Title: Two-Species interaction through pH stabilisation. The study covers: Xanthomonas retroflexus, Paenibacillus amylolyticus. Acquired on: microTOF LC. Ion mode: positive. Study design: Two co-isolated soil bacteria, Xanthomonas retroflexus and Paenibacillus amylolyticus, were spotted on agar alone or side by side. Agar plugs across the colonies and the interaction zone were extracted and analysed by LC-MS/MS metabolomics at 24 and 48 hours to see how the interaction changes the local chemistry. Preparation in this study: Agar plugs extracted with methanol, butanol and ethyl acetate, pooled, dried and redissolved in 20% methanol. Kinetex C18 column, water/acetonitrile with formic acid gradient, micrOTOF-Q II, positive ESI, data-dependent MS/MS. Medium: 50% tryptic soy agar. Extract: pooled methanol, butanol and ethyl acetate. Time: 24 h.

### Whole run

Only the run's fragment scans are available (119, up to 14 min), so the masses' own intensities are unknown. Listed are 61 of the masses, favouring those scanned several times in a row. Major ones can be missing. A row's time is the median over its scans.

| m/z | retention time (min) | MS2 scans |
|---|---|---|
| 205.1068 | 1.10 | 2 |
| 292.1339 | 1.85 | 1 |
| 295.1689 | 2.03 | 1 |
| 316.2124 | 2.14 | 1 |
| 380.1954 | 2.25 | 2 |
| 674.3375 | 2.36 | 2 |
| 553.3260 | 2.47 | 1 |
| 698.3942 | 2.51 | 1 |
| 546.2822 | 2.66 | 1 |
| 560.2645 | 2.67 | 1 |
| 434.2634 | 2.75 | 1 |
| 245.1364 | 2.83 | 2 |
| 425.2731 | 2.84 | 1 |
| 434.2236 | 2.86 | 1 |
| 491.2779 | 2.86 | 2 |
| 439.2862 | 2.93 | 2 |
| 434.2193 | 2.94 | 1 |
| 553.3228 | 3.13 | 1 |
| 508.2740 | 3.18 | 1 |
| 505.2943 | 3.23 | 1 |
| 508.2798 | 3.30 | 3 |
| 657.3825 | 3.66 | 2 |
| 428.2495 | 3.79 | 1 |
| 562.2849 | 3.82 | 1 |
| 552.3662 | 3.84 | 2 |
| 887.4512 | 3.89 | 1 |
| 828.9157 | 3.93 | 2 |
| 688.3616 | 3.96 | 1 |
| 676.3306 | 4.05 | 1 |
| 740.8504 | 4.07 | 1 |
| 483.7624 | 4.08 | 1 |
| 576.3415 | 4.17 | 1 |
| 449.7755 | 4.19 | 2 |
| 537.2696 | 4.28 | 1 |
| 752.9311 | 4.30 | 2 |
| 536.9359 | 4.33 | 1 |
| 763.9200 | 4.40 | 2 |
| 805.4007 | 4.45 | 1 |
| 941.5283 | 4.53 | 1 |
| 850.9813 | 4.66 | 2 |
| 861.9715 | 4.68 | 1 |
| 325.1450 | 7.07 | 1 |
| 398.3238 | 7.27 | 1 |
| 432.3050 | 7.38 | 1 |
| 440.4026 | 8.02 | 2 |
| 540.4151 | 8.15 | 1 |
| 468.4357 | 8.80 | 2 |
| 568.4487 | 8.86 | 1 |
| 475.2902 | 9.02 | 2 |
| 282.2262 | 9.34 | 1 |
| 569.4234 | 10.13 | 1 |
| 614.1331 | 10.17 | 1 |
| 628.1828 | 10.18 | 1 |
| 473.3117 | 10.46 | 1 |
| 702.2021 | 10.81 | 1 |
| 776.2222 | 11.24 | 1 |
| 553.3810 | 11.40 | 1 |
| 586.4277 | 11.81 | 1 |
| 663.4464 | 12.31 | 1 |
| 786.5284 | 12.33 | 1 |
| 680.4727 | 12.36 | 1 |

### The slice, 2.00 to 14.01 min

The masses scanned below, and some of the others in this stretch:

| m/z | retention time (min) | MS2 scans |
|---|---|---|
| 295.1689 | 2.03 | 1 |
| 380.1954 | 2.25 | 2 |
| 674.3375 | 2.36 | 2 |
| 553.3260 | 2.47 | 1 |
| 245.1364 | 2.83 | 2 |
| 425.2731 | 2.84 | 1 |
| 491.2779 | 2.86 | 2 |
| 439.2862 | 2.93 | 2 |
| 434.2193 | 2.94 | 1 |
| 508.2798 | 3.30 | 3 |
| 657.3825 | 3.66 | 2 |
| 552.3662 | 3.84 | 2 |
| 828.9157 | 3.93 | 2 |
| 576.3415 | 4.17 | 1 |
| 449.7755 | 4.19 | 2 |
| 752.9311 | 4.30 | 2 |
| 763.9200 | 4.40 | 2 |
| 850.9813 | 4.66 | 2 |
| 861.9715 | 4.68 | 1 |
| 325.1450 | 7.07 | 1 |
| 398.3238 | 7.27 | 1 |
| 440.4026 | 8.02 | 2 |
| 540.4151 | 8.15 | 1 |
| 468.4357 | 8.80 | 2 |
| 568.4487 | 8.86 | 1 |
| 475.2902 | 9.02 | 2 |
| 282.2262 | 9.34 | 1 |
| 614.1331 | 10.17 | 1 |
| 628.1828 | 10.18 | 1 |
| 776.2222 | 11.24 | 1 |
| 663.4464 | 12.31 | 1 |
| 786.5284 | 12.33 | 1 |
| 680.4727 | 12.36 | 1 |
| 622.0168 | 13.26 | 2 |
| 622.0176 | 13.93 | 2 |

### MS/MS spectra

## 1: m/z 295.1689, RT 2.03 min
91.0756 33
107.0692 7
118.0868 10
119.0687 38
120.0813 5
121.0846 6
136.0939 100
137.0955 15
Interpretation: Best ion formula, uncertain: C15H23N2O4+. A better scan would help confirm this. Much of the strong signal is not assigned to this ion.

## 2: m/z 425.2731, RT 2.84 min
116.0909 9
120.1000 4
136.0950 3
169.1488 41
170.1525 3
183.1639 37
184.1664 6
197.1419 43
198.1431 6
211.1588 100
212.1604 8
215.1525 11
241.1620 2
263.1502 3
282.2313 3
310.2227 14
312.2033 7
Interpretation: Best ion formula, uncertain: C21H37N4O5+. A better scan would help confirm this.
Chance of each structure for C21H36N4O5 [M+H]+:
CC(C)CC(N)C(=O)N1CCCC1C(=O)NC(C(=O)N1CCCC1C(=O)O)C(C)C (in silico) 9%
CCC(C)C(N)C(=O)N1CCCC1C(=O)NC(C(=O)N1CCCC1C(=O)O)C(C)C (in silico) 3%
other 88%
Peak assignments:
215.1525: C9H19N4O2+
197.1419: C9H17N4O+

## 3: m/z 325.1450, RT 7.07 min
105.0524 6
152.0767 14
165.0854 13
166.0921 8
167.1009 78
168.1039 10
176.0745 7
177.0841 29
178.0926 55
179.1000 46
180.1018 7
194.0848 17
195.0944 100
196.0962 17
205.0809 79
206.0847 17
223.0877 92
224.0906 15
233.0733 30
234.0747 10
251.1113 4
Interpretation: Best ion formula, uncertain: C20H21O4+. A better scan would help confirm this. Much of the strong signal is not assigned to this ion.

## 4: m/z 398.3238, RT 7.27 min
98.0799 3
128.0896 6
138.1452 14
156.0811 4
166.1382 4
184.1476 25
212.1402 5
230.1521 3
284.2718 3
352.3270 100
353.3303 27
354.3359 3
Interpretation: Best ion formula, uncertain: C23H44NO4+. A better scan would help confirm this.
Peak assignments:
352.3270: C22H42NO2+

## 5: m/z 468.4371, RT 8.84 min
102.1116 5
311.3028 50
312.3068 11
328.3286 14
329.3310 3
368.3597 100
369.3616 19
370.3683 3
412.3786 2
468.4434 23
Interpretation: Best ion formula, uncertain: C29H58NO3+. A better scan would help confirm this. Much of the strong signal is not assigned to this ion.

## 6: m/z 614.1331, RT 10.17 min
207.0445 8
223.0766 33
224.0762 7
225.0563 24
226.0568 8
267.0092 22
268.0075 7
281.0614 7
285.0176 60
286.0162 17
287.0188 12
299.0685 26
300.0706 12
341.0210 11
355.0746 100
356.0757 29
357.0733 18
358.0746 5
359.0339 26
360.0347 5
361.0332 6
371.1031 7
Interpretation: Likely siloxane background ion. A better scan would help confirm this.

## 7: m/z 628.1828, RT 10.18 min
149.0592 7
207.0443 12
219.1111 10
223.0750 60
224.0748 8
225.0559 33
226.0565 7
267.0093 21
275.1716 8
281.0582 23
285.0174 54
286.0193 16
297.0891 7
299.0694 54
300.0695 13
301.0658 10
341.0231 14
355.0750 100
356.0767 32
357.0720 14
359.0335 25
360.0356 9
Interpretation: Ion formula C27H34NO16+; adduct and structure open. A better scan would help confirm this.
Peak assignments:
299.0694: C20H11O3+
225.0559: C14H9O3+
223.0750: C15H11O2+
149.0592: C9H9O2+

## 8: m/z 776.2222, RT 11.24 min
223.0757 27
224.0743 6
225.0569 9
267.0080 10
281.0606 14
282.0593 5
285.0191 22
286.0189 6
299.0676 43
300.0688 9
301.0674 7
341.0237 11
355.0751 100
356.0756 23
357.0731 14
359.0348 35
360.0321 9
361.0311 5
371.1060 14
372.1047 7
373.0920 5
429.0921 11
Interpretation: Likely siloxane background ion. A better scan would help confirm this.

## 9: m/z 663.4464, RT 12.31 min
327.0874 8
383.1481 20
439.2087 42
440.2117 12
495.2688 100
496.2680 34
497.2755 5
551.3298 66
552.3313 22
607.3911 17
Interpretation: Likely Tris(2,4-di-tert-butylphenyl)phosphate, CC(C)(C)c1ccc(OP(=O)(Oc2ccc(C(C)(C)C)cc2C(C)(C)C)Oc2ccc(C(C)(C)C)cc2C(C)(C)C)c(C(C)(C)C)c1 (C42H63O4P, [M+H]+). Class: Organic phosphoric acids and derivatives.
Chance of each structure for C42H63O4P [M+H]+:
Tris(2,4-di-tert-butylphenyl)phosphate, CC(C)(C)c1ccc(OP(=O)(Oc2ccc(C(C)(C)C)cc2C(C)(C)C)Oc2ccc(C(C)(C)C)cc2C(C)(C)C)c(C(C)(C)C)c1 83%
other 17%
Peak assignments:
607.3911: C38H56O4P+
551.3298: C34H48O4P+
495.2688: C30H40O4P+
439.2087: C26H32O4P+

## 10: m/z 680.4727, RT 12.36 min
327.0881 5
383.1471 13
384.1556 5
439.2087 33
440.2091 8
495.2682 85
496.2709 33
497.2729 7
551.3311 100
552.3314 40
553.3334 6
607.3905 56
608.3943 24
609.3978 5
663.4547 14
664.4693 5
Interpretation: Comes out with scan 9, and together they fit one molecule, C42H63O4P, as [M+H]+ there and [M+NH4]+ here. That would make the ion C42H67NO4P+.
Peak assignments:
663.4547: C42H64O4P+
607.3905: C38H56O4P+
552.3314: C33H47NO4P+
551.3311: C34H48O4P+
495.2682: C30H40O4P+
439.2087: C26H32O4P+
383.1471: C22H24O4P+

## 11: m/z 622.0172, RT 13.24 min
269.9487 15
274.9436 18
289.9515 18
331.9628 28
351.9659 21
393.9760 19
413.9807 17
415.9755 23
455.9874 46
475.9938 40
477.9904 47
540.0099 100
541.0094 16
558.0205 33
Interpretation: Likely inorganic or metal-containing ion. A better scan would help confirm this.

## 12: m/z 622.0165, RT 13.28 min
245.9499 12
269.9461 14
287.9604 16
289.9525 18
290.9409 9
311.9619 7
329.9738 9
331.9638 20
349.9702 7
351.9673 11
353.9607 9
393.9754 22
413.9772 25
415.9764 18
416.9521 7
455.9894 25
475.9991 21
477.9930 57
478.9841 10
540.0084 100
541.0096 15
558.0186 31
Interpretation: Likely inorganic or metal-containing ion. A better scan would help confirm this.

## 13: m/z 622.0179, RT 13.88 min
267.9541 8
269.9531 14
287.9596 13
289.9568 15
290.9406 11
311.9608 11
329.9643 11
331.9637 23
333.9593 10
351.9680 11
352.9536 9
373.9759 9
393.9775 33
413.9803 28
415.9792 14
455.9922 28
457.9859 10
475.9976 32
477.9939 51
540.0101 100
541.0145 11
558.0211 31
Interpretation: Likely inorganic or metal-containing ion. A better scan would help confirm this.

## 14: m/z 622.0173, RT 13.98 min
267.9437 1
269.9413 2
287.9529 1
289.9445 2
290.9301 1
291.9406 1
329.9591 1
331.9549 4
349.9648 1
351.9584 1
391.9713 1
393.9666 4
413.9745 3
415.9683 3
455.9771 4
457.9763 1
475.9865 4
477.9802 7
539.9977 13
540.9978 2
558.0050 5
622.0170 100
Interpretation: Likely inorganic or metal-containing ion.

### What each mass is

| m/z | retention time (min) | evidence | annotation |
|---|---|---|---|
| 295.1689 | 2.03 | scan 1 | tentatively C15H23N2O4+ (the spectrum may be mixed) |
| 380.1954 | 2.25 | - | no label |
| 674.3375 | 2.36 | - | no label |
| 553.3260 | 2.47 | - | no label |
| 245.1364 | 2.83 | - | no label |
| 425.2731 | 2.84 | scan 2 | tentatively C21H37N4O5+ |
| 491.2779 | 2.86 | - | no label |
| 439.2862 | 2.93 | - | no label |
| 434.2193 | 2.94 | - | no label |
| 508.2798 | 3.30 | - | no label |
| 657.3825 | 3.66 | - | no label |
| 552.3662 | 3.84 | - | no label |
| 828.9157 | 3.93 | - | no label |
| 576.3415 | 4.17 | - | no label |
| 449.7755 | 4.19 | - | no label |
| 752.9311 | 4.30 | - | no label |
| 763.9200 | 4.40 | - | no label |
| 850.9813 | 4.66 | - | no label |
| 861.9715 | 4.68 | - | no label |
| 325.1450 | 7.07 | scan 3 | tentatively C20H21O4+ (the spectrum may be mixed) |
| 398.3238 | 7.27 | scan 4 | tentatively C23H44NO4+ |
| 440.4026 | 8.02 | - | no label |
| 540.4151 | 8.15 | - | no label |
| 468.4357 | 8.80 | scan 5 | tentatively C29H58NO3+ (the spectrum may be mixed) |
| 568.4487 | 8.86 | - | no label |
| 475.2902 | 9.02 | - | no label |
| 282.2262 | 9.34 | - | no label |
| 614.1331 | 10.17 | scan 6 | probably a siloxane background ion |
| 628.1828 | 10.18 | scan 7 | probably C27H34NO16+ |
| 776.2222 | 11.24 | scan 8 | probably a siloxane background ion |
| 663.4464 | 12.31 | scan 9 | likely Tris(2,4-di-tert-butylphenyl)phosphate, C42H63O4P [M+H]+, usually a lab contaminant |
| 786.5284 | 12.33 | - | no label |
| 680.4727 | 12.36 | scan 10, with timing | probably [M+NH4]+ of the molecule that gives 663.4464 (likely Tris(2,4-di-tert-butylphenyl)phosphate), usually a lab contaminant |
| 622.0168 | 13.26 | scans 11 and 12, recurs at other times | probably an inorganic or metal-containing ion (perhaps background, or a peak's tail) |
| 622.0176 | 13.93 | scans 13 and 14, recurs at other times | probably an inorganic or metal-containing ion (perhaps background, or a peak's tail) |

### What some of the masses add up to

- At 12.31 min, 2 masses probably come from one molecule, likely Tris(2,4-di-tert-butylphenyl)phosphate (C42H63O4P), usually a lab contaminant: 663.4464 [M+H]+ and 680.4727 [M+NH4]+.